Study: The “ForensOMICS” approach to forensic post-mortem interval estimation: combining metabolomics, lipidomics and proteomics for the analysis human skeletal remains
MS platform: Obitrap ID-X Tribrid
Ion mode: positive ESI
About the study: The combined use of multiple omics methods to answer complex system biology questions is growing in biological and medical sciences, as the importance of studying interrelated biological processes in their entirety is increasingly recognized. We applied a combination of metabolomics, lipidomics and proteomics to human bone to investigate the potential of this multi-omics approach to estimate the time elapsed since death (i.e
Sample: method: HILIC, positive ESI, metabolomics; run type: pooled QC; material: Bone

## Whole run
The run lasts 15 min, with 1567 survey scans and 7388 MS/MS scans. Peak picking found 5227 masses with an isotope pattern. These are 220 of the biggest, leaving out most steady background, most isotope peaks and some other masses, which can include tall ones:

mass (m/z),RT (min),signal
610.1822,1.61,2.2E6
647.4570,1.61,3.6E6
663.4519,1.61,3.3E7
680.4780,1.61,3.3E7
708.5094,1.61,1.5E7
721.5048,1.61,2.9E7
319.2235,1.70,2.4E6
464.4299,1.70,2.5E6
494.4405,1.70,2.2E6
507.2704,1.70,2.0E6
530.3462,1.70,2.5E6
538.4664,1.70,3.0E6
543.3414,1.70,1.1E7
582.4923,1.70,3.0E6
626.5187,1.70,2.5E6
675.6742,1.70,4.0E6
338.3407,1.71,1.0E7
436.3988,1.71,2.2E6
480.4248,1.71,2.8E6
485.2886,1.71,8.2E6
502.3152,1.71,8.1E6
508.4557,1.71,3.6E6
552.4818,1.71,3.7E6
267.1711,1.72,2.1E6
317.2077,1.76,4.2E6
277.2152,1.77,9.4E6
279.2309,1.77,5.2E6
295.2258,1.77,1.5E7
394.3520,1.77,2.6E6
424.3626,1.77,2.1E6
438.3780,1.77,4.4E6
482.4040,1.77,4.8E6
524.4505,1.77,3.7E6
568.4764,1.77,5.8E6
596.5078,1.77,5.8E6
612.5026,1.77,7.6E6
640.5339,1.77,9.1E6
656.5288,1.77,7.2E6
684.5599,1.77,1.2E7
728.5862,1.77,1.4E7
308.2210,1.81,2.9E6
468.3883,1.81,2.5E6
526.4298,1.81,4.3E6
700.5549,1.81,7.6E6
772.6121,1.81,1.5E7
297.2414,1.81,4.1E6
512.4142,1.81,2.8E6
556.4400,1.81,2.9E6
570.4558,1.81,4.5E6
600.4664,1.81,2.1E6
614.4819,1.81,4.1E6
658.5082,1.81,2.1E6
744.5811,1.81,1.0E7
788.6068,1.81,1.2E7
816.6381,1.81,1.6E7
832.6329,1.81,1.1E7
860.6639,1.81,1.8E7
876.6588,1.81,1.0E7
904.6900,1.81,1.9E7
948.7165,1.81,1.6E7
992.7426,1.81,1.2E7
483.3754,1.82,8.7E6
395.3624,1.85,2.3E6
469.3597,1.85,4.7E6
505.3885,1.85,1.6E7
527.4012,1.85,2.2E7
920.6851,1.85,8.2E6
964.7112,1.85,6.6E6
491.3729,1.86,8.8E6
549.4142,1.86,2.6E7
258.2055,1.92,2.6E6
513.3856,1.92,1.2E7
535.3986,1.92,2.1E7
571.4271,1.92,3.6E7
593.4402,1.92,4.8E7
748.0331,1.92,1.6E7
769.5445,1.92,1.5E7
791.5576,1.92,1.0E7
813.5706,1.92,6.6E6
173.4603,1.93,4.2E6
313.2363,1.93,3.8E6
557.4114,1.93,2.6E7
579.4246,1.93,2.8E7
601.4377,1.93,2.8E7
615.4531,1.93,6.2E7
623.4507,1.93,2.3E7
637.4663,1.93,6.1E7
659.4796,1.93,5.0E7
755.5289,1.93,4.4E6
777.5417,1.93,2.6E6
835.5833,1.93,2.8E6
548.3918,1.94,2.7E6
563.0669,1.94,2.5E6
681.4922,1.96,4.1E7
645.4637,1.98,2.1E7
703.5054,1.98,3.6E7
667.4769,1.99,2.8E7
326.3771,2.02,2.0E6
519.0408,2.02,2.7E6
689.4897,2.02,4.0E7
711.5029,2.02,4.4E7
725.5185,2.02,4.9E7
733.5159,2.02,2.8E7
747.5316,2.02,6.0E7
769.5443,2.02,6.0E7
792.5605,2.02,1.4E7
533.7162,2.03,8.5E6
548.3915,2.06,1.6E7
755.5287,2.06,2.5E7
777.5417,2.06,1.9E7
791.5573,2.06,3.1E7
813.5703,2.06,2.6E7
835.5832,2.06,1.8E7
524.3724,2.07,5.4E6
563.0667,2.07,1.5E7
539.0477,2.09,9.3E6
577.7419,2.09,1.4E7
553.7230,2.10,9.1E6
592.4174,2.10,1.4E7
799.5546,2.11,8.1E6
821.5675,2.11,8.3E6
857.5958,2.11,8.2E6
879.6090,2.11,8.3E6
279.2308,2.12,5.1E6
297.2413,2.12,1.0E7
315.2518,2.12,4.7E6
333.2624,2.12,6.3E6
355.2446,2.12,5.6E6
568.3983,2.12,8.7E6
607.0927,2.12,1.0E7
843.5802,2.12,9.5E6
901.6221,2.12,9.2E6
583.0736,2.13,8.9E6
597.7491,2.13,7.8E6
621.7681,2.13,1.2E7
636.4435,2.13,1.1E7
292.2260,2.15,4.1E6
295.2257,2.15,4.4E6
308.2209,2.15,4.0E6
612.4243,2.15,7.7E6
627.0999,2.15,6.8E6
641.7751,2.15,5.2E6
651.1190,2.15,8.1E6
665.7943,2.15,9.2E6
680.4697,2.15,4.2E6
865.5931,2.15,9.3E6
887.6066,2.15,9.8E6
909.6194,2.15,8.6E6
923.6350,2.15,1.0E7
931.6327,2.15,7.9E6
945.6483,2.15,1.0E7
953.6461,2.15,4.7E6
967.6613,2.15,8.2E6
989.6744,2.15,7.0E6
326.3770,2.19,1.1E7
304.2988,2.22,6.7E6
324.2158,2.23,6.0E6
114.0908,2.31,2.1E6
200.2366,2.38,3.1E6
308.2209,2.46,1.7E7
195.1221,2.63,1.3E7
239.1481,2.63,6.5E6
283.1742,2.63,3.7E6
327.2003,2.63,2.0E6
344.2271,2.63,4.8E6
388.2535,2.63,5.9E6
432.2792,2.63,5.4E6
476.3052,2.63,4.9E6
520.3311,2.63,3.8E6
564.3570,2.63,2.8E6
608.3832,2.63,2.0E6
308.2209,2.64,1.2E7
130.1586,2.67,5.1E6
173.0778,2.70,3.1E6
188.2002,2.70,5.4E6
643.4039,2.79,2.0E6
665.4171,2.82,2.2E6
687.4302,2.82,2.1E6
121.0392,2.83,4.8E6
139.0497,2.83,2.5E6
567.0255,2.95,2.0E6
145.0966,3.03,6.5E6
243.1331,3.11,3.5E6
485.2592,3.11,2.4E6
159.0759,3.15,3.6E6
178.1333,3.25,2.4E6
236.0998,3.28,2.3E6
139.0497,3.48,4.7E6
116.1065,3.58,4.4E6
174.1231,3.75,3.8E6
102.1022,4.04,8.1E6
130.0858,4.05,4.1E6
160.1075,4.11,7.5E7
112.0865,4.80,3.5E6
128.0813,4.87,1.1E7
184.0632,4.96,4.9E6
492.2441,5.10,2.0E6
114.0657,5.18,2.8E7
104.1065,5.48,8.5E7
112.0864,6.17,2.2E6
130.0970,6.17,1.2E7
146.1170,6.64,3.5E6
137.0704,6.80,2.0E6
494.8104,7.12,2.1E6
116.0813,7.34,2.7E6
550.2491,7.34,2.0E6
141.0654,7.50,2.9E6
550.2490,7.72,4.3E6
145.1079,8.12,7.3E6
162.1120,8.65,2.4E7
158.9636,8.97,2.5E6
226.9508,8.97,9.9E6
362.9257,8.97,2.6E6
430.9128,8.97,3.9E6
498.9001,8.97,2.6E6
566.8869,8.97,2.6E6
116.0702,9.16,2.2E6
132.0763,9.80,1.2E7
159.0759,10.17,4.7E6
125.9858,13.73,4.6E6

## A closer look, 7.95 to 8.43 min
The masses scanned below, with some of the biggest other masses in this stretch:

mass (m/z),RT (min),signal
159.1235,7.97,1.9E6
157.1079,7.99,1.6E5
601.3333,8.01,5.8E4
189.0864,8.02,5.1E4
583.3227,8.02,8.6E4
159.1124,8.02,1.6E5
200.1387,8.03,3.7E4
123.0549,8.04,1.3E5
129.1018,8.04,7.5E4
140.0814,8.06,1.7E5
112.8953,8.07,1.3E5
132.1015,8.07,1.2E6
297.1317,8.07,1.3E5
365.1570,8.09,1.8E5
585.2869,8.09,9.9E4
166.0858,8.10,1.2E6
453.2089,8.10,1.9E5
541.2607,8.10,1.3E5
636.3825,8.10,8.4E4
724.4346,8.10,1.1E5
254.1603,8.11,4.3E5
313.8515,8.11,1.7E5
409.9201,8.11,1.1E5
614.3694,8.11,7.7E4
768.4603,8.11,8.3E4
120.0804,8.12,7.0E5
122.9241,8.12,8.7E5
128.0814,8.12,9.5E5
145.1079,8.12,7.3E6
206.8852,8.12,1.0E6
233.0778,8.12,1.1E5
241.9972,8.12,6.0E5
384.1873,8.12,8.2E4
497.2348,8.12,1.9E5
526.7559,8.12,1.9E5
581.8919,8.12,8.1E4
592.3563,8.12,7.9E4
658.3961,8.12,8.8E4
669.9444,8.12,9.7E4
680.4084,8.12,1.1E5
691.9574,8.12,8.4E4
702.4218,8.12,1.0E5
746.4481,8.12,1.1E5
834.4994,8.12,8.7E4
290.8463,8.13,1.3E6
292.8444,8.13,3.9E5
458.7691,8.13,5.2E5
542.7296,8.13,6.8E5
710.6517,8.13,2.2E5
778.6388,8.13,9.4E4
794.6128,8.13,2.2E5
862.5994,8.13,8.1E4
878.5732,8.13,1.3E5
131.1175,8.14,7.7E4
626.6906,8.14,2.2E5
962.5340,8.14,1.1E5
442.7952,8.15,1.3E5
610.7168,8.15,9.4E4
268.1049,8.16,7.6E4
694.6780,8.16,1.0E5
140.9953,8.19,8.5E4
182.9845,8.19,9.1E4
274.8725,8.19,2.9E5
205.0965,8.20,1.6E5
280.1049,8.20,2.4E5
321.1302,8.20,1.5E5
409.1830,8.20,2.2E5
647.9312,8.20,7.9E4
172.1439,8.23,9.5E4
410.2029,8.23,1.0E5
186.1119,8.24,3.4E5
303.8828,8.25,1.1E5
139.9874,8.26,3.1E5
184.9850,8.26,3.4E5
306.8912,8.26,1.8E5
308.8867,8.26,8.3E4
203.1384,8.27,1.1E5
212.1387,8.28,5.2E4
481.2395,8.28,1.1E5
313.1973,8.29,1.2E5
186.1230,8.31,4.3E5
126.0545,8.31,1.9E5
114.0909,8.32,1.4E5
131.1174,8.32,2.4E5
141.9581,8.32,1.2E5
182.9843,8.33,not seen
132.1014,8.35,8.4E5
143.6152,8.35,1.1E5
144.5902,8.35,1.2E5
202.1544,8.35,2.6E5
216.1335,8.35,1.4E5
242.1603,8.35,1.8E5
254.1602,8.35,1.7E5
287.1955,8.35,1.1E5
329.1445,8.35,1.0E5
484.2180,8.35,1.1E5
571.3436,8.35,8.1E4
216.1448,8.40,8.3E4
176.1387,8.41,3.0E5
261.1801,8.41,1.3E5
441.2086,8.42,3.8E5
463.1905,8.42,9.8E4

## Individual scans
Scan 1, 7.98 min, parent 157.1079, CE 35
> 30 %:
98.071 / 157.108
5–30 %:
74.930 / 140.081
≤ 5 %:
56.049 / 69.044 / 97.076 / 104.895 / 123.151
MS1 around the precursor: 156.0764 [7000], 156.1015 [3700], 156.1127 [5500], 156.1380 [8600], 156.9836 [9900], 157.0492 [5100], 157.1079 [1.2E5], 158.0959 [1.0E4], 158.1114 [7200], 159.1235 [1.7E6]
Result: Ion formula C6H13N4O+; adduct and structure open. Estimated probability 0.99.
Annotated peaks:
- 157.108 C6H13N4O+ (precursor)
- 140.081 C6H10N3O+
- 98.071 C4H8N3+
- 56.049 C3H6N+

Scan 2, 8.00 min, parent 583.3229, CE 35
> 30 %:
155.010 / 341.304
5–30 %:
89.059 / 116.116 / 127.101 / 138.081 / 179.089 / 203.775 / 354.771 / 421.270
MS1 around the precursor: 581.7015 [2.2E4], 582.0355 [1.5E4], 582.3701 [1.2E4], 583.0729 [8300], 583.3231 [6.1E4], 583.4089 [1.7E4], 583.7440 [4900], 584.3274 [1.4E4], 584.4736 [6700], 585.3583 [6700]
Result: Probably LPI 18:0, C27H53O12P, as [M+H-H2O]+. A better scan would help confirm this. Estimated probability 0.71.
Annotated peaks:
- 421.270 C21H42O6P+
- 341.304 C21H41O3+
- 155.010 C3H8O5P+
- 89.059 C4H9O2+

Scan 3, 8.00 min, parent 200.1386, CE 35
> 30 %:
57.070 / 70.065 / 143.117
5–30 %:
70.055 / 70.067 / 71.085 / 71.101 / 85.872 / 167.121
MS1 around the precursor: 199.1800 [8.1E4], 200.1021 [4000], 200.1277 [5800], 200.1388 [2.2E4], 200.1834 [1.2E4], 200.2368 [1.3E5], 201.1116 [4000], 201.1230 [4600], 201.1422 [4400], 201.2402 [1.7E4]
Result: Ion formula C9H18N3O2+; adduct and structure open. Estimated probability 0.96.
Annotated peaks:
- 143.117 C7H15N2O+
- 71.085 C5H11+
- 70.065 C4H8N+
- 57.070 C4H9+

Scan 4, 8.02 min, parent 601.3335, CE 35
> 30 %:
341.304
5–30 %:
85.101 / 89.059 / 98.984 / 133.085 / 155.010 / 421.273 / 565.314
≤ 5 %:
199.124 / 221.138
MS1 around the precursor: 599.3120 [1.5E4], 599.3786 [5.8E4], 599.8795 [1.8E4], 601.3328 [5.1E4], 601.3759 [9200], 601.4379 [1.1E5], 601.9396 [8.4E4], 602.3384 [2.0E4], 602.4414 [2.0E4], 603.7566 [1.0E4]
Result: Probably LPI 18:0, C27H53O12P, as [M+H]+. Estimated probability 0.77. The spectrum may be mixed.
Annotated peaks:
- 341.304 C21H41O3+
- 221.138 C10H21O5+
- 155.010 C3H8O5P+
- 133.085 C6H13O3+
- 98.984 H4O4P+
- 89.059 C4H9O2+
- 85.101 C6H13+

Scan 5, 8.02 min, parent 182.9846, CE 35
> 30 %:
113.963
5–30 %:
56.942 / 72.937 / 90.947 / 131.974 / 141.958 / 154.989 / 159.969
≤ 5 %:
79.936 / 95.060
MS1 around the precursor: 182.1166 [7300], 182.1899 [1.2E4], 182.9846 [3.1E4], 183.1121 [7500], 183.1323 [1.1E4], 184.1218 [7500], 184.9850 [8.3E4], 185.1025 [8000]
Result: Likely inorganic or metal-containing ion. Estimated probability 0.80.

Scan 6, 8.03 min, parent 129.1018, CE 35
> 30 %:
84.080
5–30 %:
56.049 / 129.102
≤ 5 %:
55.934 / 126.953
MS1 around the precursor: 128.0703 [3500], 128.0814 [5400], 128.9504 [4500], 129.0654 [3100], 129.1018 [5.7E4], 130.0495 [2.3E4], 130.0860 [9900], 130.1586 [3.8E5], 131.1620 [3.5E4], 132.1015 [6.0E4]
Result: C6H13N2O+; most likely C6H12N2O as [M+H]+. No structure assigned. Estimated probability 0.86. Class: Carboxylic acids and derivatives.
Chance of each structure for C6H12N2O [M+H]+:
- NC1CCCCNC1=O: 0.37
- other: 0.63
Annotated peaks:
- 129.102 C6H13N2O+ (precursor)
- 84.080 C5H10N+
- 56.049 C3H6N+

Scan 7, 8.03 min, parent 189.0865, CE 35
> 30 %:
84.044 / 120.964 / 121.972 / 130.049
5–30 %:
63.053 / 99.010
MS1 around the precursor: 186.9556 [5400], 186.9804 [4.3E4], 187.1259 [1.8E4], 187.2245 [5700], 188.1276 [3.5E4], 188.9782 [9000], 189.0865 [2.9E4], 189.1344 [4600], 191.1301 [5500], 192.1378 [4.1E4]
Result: Tentatively Aceglutamide, CC(=O)NC(CCC(N)=O)C(=O)O (C7H12N2O4, [M+H]+). Estimated probability 0.55. Class: Carboxylic acids and derivatives.
Chance of each structure:
- Aceglutamide, CC(=O)NC(CCC(N)=O)C(=O)O as [M+H]+: 0.55
- 5-acetamido-2-amino-5-oxopentanoic acid, CC(=O)NC(=O)CCC(N)C(=O)O as [M+H]+: 0.05
- 1-acetyl-5-oxopyrrolidine-2-carboxylic acid, CC(=O)N1C(=O)CCC1C(=O)O as [M+NH4]+: 0.03
- other: 0.37
Annotated peaks:
- 130.049 C5H8NO3+
- 84.044 C4H6NO+

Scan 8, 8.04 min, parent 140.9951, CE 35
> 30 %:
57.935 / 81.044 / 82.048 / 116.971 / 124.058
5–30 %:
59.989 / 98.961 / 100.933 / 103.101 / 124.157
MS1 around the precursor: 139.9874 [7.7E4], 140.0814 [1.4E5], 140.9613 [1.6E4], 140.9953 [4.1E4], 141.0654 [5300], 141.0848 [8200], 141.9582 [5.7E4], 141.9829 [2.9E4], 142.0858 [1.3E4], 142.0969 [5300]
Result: Likely inorganic or metal-containing ion. A better scan would help confirm this. Estimated probability 0.78.

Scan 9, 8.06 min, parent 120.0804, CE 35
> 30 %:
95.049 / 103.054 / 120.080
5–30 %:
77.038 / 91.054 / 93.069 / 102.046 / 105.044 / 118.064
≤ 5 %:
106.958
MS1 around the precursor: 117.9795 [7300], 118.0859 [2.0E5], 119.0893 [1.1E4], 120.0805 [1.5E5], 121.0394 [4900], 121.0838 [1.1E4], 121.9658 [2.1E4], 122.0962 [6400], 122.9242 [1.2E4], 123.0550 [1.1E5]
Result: Ion formula C8H10N+; adduct and structure open. Possibly formed in the source. Estimated probability 1.00.
Annotated peaks:
- 120.080 C8H10N+ (precursor)
- 103.054 C8H7+
- 93.069 C7H9+
- 91.054 C7H7+
- 77.038 C6H5+

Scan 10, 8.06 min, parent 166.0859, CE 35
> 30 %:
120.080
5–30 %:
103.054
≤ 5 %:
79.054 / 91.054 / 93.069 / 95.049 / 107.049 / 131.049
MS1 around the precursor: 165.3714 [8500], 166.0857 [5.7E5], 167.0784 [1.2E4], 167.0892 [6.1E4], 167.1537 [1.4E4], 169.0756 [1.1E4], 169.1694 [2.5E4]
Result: [M+H]+ of Phenylalanine (C9H11NO2); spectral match. NC(Cc1ccccc1)C(=O)O. Class: Organic acids and derivatives / Carboxylic acids and derivatives.
Annotated peaks:
- 120.080 C8H10N+
- 107.049 C7H7O+
- 103.054 C8H7+
- 95.049 C6H7O+
- 93.069 C7H9+
- 91.054 C7H7+
- 79.054 C6H7+

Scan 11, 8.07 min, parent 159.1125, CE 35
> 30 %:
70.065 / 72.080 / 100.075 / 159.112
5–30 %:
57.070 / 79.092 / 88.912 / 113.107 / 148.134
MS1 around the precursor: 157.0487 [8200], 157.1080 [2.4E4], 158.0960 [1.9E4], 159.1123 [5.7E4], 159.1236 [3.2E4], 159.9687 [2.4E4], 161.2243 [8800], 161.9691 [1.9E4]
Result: C7H15N2O2+; most likely C7H14N2O2 as [M+H]+. No structure assigned. Estimated probability 0.94.
Chance of each structure for C7H14N2O2 [M+H]+:
- CC(=O)C(=O)NCCCCN (in silico): 0.09
- 2-formamido-N,3-dimethylbutanamide, CNC(=O)C(NC=O)C(C)C: 0.03
- other: 0.88
Annotated peaks:
- 159.112 C7H15N2O2+ (precursor)
- 113.107 C6H13N2+
- 100.075 C5H10NO+
- 72.080 C4H10N+
- 70.065 C4H8N+
- 57.070 C4H9+

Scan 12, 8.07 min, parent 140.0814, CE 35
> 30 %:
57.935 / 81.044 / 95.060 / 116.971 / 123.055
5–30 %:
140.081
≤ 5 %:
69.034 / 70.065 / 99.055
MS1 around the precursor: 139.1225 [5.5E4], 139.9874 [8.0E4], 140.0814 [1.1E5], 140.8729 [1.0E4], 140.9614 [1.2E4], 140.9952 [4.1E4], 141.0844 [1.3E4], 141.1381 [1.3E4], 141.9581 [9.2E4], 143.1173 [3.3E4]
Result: Ion formula C6H10N3O+; adduct and structure open. Estimated probability 1.00.
Annotated peaks:
- 140.081 C6H10N3O+ (precursor)
- 123.055 C6H7N2O+
- 99.055 C4H7N2O+
- 95.060 C5H7N2+
- 81.044 C4H5N2+
- 70.065 C4H8N+
- 69.034 C4H5O+

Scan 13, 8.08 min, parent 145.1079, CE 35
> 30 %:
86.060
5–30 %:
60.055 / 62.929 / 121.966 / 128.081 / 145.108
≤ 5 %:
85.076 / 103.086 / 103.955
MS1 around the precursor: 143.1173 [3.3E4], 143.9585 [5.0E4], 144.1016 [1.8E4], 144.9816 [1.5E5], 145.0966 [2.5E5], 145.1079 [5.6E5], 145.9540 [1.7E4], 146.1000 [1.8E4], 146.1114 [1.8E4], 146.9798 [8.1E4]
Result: Likely 4-guanidinobutanamide, NC(=O)CCCN=C(N)N (C5H12N4O, [M+H]+). Estimated probability 0.82. Class: Carboxylic acids and derivatives.
Chance of each structure for C5H12N4O [M+H]+:
- 4-guanidinobutanamide, NC(=O)CCCN=C(N)N: 0.82
- 4-(hydrazinylmethylideneamino)butanamide, NN=CNCCCC(N)=O: 0.04
- other: 0.14
Annotated peaks:
- 145.108 C5H13N4O+ (precursor)
- 128.081 C5H10N3O+
- 86.060 C4H8NO+
- 85.076 C4H9N2+

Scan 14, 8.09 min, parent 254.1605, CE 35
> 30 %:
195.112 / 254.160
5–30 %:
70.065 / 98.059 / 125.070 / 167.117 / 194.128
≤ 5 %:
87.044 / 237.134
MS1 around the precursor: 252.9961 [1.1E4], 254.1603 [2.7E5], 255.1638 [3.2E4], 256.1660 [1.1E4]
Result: [M+H]+ of C11H19N5O2; a weak lead is Verpacamide A, NC(N)=NCCCC1NC(=O)C2CCCN2C1=O or something close to it. Estimated probability 0.59. Class: Carboxylic acids and derivatives.
Annotated peaks:
- 254.160 C11H20N5O2+ (precursor)
- 195.112 C10H15N2O2+
- 194.128 C10H16N3O+
- 167.117 C9H15N2O+
- 125.070 C6H9N2O+
- 98.059 C5H8NO+
- 70.065 C4H8N+

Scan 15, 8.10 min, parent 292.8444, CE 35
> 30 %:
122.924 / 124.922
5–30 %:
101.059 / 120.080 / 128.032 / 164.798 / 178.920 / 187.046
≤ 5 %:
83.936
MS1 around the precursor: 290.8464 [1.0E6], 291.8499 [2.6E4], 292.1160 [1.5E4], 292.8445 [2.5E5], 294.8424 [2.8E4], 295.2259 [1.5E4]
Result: Likely inorganic or metal-containing ion. Estimated probability 0.80.

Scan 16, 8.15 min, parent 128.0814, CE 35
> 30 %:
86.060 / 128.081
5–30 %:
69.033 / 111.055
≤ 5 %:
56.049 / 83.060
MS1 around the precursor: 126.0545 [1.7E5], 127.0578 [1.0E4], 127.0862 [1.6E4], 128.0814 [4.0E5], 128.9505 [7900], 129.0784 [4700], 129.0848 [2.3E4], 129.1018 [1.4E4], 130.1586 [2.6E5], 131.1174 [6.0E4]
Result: Appears at about the same time as scan 13, and the two masses fit one molecule, C5H12N4O, as [M+H]+ there and [M+H-NH3]+ here. That would make the ion C5H10N3O+.
Annotated peaks:
- 128.081 C5H10N3O+ (precursor)
- 111.055 C5H7N2O+
- 86.060 C4H8NO+
- 83.060 C4H7N2+
- 69.033 C4H5O+

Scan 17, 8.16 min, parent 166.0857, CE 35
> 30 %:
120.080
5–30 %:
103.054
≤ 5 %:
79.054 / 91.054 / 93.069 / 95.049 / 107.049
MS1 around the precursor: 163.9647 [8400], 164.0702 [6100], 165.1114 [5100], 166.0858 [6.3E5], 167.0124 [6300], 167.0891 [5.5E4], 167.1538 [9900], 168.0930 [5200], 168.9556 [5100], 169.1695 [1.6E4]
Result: Phenylalanine, C9H11NO2, [M+H]+, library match (level 2). SMILES NC(Cc1ccccc1)C(=O)O. Compound class: Organic acids and derivatives > Carboxylic acids and derivatives.
Annotated peaks:
- 120.080 C8H10N+
- 107.049 C7H7O+
- 103.054 C8H7+
- 95.049 C6H7O+
- 93.069 C7H9+
- 91.054 C7H7+
- 79.054 C6H7+

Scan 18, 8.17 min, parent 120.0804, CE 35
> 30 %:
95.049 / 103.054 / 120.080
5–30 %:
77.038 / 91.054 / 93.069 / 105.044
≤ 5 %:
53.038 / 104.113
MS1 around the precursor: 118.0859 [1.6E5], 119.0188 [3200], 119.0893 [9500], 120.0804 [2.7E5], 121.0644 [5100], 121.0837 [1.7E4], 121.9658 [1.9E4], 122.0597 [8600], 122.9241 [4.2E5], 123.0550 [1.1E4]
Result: Appears at about the same time as scan 10, which has this ion among its fragments, so it may be a piece broken off in the ion source. Without that clue: Ion formula C8H10N+; adduct and structure open. Possibly formed in the source. Estimated probability 1.00.
Annotated peaks:
- 120.080 C8H10N+ (precursor)
- 103.054 C8H7+
- 93.069 C7H9+
- 91.054 C7H7+
- 77.038 C6H5+
- 53.038 C4H5+

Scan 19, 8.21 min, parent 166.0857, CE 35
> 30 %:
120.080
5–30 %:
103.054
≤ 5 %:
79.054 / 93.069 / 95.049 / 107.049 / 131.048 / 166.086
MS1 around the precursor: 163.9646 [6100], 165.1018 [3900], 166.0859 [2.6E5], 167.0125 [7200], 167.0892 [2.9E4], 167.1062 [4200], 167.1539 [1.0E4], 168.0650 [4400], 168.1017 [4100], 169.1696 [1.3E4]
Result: Level 2: Phenylalanine | C9H11NO2 | [M+H]+ | c1ccc(CC(N)C(=O)O)cc1 No standard was run, so an isomer is possible. Class: Organic acids and derivatives / Carboxylic acids and derivatives.
Annotated peaks:
- 166.086 C9H12NO2+ (precursor)
- 120.080 C8H10N+
- 107.049 C7H7O+
- 103.054 C8H7+
- 95.049 C6H7O+
- 93.069 C7H9+
- 79.054 C6H7+

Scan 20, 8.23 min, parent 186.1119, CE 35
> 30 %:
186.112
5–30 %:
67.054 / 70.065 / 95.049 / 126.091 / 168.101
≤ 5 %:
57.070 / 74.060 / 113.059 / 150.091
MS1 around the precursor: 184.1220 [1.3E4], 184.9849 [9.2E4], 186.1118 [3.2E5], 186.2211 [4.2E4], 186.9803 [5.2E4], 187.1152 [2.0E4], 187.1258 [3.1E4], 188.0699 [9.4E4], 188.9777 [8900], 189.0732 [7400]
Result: Ion formula C9H16NO3+; adduct and structure open. Estimated probability 1.00.
Annotated peaks:
- 186.112 C9H16NO3+ (precursor)
- 168.101 C9H14NO2+
- 150.091 C9H12NO+
- 126.091 C7H12NO+
- 113.059 C6H9O2+
- 95.049 C6H7O+
- 74.060 C3H8NO+
- 70.065 C4H8N+
- 67.054 C5H7+
- 57.070 C4H9+

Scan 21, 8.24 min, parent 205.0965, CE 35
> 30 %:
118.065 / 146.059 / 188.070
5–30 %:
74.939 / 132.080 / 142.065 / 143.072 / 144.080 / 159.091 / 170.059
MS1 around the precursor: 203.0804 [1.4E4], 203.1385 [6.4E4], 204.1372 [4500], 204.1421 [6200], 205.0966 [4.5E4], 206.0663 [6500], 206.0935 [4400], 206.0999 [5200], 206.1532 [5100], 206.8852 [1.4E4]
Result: [M+H]+, C11H12N2O2, NC(Cc1c[nH]c2ccccc12)C(=O)O, Tryptophan [level 2]. Class: Indoles and derivatives.
Annotated peaks:
- 188.070 C11H10NO2+
- 170.059 C11H8NO+
- 159.091 C10H11N2+ tryptophan immonium
- 146.059 C9H8NO+
- 144.080 C10H10N+
- 143.072 C10H9N+•
- 142.065 C10H8N+
- 132.080 C9H10N+
- 118.065 C8H8N+

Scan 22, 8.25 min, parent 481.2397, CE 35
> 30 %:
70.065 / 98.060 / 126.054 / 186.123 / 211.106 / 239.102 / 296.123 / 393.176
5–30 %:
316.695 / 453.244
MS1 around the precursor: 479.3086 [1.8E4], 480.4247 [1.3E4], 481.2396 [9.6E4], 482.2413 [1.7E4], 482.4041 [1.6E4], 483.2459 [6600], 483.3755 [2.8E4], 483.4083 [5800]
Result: C21H33N6O7+; most likely C21H32N6O7 as [M+H]+. No structure assigned. Estimated probability 0.90.
Chance of each structure for C21H32N6O7 [M+H]+:
- CC(NC(=O)C1CCCN1C(=O)CNC(=O)C1CC(O)CN1C(=O)C1CCCN1C=O)C(N)=O (in silico): 0.22
- other: 0.78
Annotated peaks:
- 453.244 C20H33N6O6+
- 393.176 C18H25N4O6+
- 296.123 C13H18N3O5+
- 211.106 C10H15N2O3+
- 186.123 C8H16N3O2+
- 126.054 C6H8NO2+
- 98.060 C5H8NO+
- 70.065 C4H8N+

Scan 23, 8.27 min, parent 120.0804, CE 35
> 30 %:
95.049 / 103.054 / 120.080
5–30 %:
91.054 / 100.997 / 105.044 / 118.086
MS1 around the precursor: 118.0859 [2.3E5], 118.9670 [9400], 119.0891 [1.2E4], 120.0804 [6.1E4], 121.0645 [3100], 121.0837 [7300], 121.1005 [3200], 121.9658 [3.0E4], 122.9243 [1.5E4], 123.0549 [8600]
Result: This mass peaks at the same time as that of scan 10, which has this ion among its fragments, so it may be a piece broken off in the ion source. From this scan alone: Ion formula C8H10N+; adduct and structure open. Possibly formed in the source. Estimated probability 1.00.
Annotated peaks:
- 120.080 C8H10N+ (precursor)
- 103.054 C8H7+
- 91.054 C7H7+

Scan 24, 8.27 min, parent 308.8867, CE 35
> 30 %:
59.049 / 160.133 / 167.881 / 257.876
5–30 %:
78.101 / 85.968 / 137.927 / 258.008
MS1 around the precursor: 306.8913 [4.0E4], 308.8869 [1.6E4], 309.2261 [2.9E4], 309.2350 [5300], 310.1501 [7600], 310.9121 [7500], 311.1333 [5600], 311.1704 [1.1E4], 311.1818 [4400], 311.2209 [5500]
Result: No confident formula. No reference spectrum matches. The spectrum may be mixed.

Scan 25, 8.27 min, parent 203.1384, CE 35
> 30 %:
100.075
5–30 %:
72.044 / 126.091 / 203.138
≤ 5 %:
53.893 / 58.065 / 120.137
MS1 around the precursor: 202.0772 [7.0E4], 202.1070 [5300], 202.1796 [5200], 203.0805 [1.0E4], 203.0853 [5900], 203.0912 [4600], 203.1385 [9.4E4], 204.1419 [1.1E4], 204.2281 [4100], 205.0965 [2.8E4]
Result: Ion formula C9H19N2O3+; adduct and structure open. Estimated probability 1.00. Class: Carboxylic acids and derivatives.
Annotated peaks:
- 203.138 C9H19N2O3+ (precursor)
- 126.091 C7H12NO+
- 100.075 C5H10NO+
- 72.044 C3H6NO+
- 58.065 C3H8N+

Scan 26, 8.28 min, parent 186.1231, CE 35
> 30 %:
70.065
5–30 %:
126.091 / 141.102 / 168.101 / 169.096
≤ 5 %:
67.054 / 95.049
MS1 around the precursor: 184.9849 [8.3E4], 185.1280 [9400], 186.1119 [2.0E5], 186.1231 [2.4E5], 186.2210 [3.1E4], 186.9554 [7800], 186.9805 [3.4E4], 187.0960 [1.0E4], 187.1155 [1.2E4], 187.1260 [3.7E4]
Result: Ion formula C8H16N3O2+; adduct and structure open. Estimated probability 1.00. Class: Carboxylic acids and derivatives.
Annotated peaks:
- 169.096 C8H13N2O2+
- 141.102 C7H13N2O+
- 126.091 C7H12NO+
- 70.065 C4H8N+
- 67.054 C5H7+

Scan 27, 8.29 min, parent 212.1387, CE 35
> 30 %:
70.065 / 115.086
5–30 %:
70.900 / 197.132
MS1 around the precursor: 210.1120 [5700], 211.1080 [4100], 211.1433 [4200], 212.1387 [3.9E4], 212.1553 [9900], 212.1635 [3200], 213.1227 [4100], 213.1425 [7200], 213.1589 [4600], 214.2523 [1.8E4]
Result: Ion formula C10H18N3O2+; adduct and structure open. Estimated probability 0.99. Class: Carboxylic acids and derivatives.
Annotated peaks:
- 115.086 C5H11N2O+
- 70.065 C4H8N+

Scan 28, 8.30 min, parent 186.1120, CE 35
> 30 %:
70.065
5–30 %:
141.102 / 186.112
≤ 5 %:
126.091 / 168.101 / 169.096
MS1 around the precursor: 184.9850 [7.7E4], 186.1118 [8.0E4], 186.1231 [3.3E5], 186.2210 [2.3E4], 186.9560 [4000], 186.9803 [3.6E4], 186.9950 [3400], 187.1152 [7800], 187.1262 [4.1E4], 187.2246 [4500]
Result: C9H16NO3+; most likely C9H15NO3 as [M+H]+. No structure assigned. Estimated probability 0.91.
Annotated peaks:
- 186.112 C9H16NO3+ (precursor)
- 70.065 C4H8N+

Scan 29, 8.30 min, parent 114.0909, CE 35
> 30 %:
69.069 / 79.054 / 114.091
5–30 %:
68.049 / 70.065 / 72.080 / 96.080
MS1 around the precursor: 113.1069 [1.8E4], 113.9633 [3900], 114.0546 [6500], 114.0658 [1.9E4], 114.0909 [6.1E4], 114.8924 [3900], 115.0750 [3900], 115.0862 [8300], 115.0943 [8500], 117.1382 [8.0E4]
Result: Ion formula C6H12NO+; adduct and structure open. Estimated probability 0.99.
Annotated peaks:
- 114.091 C6H12NO+ (precursor)
- 96.080 C6H10N+
- 79.054 C6H7+
- 72.080 C4H10N+
- 70.065 C4H8N+
- 69.069 C5H9+
- 68.049 C4H6N+

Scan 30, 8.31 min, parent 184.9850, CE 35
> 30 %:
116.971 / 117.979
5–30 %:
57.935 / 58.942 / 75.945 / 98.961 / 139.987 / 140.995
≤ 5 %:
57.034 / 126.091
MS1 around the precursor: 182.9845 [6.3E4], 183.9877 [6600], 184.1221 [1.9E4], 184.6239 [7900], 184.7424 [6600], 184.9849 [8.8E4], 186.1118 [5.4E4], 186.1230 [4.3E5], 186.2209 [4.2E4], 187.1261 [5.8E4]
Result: Likely inorganic or metal-containing ion. Estimated probability 0.80.

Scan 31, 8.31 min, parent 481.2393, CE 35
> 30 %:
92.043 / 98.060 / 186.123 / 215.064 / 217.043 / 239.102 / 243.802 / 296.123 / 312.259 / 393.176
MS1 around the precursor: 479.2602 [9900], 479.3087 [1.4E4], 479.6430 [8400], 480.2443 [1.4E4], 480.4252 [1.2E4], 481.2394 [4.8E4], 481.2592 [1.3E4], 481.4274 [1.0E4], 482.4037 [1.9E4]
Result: C21H33N6O7+; most likely C21H32N6O7 as [M+H]+. No structure assigned. A better scan would help confirm this. Estimated probability 0.85.
Chance of each structure for C21H32N6O7 [M+H]+:
- CC(NC(=O)C1CCCN1C(=O)CNC(=O)C1CC(O)CN1C(=O)C1CCCN1C=O)C(N)=O (in silico): 0.18
- other: 0.82
Annotated peaks:
- 393.176 C18H25N4O6+
- 296.123 C13H18N3O5+
- 239.102 C11H15N2O4+
- 215.064 C6H9N5O4+•
- 186.123 C8H16N3O2+
- 98.060 C5H8NO+

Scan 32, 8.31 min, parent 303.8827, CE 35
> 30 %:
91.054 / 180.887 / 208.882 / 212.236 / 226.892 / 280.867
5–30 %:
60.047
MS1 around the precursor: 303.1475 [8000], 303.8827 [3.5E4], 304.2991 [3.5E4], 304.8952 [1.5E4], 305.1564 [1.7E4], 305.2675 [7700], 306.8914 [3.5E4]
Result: Likely inorganic or metal-containing ion. A better scan would help confirm this. Estimated probability 0.78.

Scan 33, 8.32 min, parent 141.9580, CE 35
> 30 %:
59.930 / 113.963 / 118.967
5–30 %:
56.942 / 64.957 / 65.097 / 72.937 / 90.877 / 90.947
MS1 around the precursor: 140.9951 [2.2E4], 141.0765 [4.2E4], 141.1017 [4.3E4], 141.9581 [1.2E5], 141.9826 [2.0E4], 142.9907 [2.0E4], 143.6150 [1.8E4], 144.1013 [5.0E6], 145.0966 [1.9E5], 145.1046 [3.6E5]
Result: Likely inorganic or metal-containing ion. Estimated probability 0.80.

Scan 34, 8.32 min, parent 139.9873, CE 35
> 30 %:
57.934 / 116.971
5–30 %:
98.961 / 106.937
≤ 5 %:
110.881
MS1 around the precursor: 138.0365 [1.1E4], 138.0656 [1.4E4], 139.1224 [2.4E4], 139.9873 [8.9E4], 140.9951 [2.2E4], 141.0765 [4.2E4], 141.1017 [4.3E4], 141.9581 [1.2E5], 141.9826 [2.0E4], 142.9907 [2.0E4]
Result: Likely inorganic or metal-containing ion. Estimated probability 0.80.

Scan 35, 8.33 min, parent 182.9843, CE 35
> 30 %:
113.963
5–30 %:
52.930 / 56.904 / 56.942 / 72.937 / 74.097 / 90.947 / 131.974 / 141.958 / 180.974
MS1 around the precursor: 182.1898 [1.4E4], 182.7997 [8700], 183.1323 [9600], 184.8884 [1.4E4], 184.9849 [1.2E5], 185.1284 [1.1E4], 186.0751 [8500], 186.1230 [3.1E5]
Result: Likely inorganic or metal-containing ion. Estimated probability 0.80.

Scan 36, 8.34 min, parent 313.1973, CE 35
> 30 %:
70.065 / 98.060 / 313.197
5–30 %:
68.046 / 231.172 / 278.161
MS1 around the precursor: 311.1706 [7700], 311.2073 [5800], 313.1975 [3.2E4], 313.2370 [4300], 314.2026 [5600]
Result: Ion formula probably C13H25N6O3+. A better scan would help confirm this. Estimated probability 0.73.
Annotated peaks:
- 313.197 C13H25N6O3+ (precursor)
- 278.161 C13H20N5O2+
- 98.060 C5H8NO+
- 70.065 C4H8N+

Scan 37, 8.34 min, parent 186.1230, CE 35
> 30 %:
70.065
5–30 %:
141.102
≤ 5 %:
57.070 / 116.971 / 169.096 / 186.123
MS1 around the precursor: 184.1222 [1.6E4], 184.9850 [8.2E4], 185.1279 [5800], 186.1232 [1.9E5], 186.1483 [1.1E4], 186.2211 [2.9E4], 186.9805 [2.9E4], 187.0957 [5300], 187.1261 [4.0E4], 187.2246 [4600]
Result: Ion formula C8H16N3O2+; adduct and structure open. Estimated probability 1.00. Class: Carboxylic acids and derivatives.
Annotated peaks:
- 186.123 C8H16N3O2+ (precursor)
- 169.096 C8H13N2O2+
- 141.102 C7H13N2O+
- 70.065 C4H8N+

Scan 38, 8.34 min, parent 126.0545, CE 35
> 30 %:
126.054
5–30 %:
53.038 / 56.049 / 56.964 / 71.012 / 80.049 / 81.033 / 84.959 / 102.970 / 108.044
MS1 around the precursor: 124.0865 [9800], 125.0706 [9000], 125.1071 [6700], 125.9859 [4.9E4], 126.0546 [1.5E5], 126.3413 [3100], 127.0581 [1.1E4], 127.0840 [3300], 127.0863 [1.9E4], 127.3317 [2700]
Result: C6H8NO2+; most likely C6H7NO2 as [M+H]+. No structure assigned. Estimated probability 0.79.
Chance of each structure for C6H7NO2 [M+H]+:
- 7-methyl-4H-1,4-oxazepin-5-one, CC1=CC(=O)NC=CO1: 0.09
- 2-methyl-4H-1,4-oxazepin-5-one, CC1=CNC(=O)C=CO1: 0.06
- Cc1occc(=O)c1N (in silico): 0.04
- 2-methyl-1,4-oxazepin-6-ol, CC1=CN=CC(O)=CO1: 0.03
- Cc1c(N)occc1=O (in silico): 0.03
- other: 0.75
Annotated peaks:
- 126.054 C6H8NO2+ (precursor)
- 108.044 C6H6NO+
- 81.033 C5H5O+
- 80.049 C5H6N+
- 71.012 C3H3O2+
- 56.049 C3H6N+
- 53.038 C4H5+

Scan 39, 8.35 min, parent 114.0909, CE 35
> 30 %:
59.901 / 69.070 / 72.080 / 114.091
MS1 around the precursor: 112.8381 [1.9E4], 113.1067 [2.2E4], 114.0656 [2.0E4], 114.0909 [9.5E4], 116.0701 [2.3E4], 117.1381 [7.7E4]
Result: Ion formula C6H12NO+; adduct and structure open. Estimated probability 1.00.
Annotated peaks:
- 114.091 C6H12NO+ (precursor)
- 72.080 C4H10N+
- 69.070 C5H9+

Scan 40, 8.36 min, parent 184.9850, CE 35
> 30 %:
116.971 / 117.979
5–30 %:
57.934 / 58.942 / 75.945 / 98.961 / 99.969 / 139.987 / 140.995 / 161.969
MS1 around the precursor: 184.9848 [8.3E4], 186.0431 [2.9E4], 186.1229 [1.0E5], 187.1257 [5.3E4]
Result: Likely inorganic or metal-containing ion. Estimated probability 0.80.

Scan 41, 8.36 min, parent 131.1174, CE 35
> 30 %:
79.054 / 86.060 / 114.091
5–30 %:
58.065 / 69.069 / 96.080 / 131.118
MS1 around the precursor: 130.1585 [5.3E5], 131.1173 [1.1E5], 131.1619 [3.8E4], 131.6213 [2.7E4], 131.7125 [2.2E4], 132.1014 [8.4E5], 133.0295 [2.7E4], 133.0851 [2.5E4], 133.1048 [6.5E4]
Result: Tentatively epsilon-aminocaproamide, NCCCCCC(N)=O (C6H14N2O, [M+H]+). Estimated probability 0.54.
Chance of each structure for C6H14N2O [M+H]+:
- epsilon-aminocaproamide, NCCCCCC(N)=O: 0.54
- other: 0.46
Annotated peaks:
- 131.118 C6H15N2O+ (precursor)
- 114.091 C6H12NO+
- 96.080 C6H10N+
- 86.060 C4H8NO+
- 69.069 C5H9+
- 58.065 C3H8N+

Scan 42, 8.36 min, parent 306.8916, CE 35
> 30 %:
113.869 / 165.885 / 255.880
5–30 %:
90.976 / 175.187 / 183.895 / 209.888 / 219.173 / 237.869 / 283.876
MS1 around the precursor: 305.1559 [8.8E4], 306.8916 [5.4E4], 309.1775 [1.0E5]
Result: Likely inorganic or metal-containing ion. Estimated probability 0.80.

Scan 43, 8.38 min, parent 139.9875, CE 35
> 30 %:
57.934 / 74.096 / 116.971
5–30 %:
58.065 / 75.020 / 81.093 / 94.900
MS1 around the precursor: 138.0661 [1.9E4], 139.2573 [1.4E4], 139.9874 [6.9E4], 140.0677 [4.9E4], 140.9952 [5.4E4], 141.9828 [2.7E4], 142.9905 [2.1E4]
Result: Likely inorganic or metal-containing ion. A better scan would help confirm this. Estimated probability 0.78.

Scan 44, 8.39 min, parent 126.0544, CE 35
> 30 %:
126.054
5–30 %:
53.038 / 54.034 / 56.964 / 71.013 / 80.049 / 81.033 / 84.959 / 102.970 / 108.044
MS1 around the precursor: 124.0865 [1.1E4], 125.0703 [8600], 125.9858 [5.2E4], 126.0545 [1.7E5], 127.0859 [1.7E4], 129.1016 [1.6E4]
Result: C6H8NO2+; most likely C6H7NO2 as [M+H]+. No structure assigned. Estimated probability 0.79.
Chance of each structure for C6H7NO2 [M+H]+:
- 7-methyl-4H-1,4-oxazepin-5-one, CC1=CC(=O)NC=CO1: 0.09
- 2-methyl-4H-1,4-oxazepin-5-one, CC1=CNC(=O)C=CO1: 0.06
- Cc1occc(=O)c1N (in silico): 0.04
- 2-methyl-1,4-oxazepin-6-ol, CC1=CN=CC(O)=CO1: 0.03
- Cc1c(N)occc1=O (in silico): 0.03
- other: 0.75
Annotated peaks:
- 126.054 C6H8NO2+ (precursor)
- 108.044 C6H6NO+
- 81.033 C5H5O+
- 80.049 C5H6N+
- 71.013 C3H3O2+
- 54.034 C3H4N+
- 53.038 C4H5+

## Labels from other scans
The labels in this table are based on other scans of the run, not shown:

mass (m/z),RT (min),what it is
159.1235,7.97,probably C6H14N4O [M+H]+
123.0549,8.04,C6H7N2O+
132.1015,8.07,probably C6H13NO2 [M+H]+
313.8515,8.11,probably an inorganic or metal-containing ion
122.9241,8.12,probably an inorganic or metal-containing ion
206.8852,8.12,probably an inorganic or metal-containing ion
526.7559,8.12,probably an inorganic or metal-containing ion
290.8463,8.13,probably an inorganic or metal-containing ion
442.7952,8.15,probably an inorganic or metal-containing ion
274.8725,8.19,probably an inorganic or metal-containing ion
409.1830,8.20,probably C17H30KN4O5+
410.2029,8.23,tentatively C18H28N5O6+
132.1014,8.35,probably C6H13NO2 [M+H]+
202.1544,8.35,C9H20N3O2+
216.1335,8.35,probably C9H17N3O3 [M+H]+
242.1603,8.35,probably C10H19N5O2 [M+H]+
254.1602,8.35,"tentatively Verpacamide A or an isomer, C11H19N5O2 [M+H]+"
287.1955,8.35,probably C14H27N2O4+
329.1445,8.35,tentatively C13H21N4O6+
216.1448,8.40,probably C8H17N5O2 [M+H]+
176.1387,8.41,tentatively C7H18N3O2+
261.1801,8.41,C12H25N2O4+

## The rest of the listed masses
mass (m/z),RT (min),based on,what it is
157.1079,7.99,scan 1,C6H13N4O+
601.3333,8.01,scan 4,"likely LPI 18:0, C27H53O12P [M+H]+ (the spectrum may be mixed)"
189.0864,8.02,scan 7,"tentatively Aceglutamide, C7H12N2O4 [M+H]+"
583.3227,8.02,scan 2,"likely LPI 18:0, C27H53O12P [M+H-H2O]+"
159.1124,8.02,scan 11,probably C7H14N2O2 [M+H]+
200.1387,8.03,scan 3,C9H18N3O2+
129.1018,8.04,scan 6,probably C6H12N2O [M+H]+
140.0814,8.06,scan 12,C6H10N3O+
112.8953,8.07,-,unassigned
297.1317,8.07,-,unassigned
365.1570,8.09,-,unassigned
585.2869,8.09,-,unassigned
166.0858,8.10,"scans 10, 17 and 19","putatively Phenylalanine, C9H11NO2 [M+H]+"
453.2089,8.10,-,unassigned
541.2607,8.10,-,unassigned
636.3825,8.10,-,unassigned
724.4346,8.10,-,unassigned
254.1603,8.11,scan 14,"tentatively Verpacamide A or an isomer, C11H19N5O2 [M+H]+"
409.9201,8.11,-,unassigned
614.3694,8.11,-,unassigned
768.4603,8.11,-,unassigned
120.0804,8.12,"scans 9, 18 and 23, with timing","C8H10N+, probably an in-source fragment of the molecule that gives 166.0858 (putatively Phenylalanine)"
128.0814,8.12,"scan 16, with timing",probably [M+H-NH3]+ of the molecule that gives 145.1079 (likely 4-guanidinobutanamide)
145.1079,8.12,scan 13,"likely 4-guanidinobutanamide, C5H12N4O [M+H]+"
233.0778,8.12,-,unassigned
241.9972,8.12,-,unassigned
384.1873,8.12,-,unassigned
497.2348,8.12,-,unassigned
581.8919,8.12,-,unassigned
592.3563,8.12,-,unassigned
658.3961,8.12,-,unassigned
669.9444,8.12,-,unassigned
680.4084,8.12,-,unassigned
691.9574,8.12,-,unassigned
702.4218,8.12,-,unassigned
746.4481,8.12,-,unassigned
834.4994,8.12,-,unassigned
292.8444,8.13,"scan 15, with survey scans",probably an isotope peak of 290.8463
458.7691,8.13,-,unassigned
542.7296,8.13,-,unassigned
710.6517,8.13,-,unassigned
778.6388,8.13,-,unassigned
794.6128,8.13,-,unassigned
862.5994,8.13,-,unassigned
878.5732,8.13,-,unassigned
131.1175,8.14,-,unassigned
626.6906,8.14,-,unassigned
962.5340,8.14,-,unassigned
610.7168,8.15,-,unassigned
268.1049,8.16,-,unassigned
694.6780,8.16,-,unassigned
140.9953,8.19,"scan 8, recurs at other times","probably an inorganic or metal-containing ion (perhaps background, or a peak's tail)"
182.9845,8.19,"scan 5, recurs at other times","probably an inorganic or metal-containing ion (perhaps background, or a peak's tail)"
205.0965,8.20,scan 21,"putatively Tryptophan, C11H12N2O2 [M+H]+"
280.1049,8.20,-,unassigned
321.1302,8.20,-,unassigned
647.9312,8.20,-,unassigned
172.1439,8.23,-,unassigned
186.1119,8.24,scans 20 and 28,probably C9H15NO3 [M+H]+
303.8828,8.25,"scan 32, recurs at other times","probably an inorganic or metal-containing ion (perhaps background, or a peak's tail)"
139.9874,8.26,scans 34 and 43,probably an inorganic or metal-containing ion
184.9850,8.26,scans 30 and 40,probably an inorganic or metal-containing ion
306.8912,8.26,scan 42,probably an inorganic or metal-containing ion
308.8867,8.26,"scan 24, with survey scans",probably an isotope peak of 306.8912
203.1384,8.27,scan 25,C9H19N2O3+
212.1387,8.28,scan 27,C10H18N3O2+
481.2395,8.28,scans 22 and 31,probably C21H32N6O7 [M+H]+
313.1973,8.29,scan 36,tentatively C13H25N6O3+
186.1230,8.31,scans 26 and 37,C8H16N3O2+
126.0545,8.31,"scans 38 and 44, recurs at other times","probably C6H7NO2 [M+H]+ (perhaps background, or a peak's tail)"
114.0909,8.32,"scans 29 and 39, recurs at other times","C6H12NO+ (perhaps background, or a peak's tail)"
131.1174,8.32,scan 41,"tentatively epsilon-aminocaproamide, C6H14N2O [M+H]+"
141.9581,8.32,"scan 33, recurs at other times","probably an inorganic or metal-containing ion (perhaps background, or a peak's tail)"
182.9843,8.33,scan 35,"probably an inorganic or metal-containing ion (not in the survey scan, so doubtful)"
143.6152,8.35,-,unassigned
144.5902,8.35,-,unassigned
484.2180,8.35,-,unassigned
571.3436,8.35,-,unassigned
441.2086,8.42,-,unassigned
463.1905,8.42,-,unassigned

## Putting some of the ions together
- At 8.10 min, 2 masses probably come from one molecule, putatively Phenylalanine (C9H11NO2): 166.0858 [M+H]+ and 120.0804 fragment.
- At 8.12 min, 2 masses probably come from one molecule, likely 4-guanidinobutanamide (C5H12N4O): 145.1079 [M+H]+ and 128.0814 [M+H-NH3]+.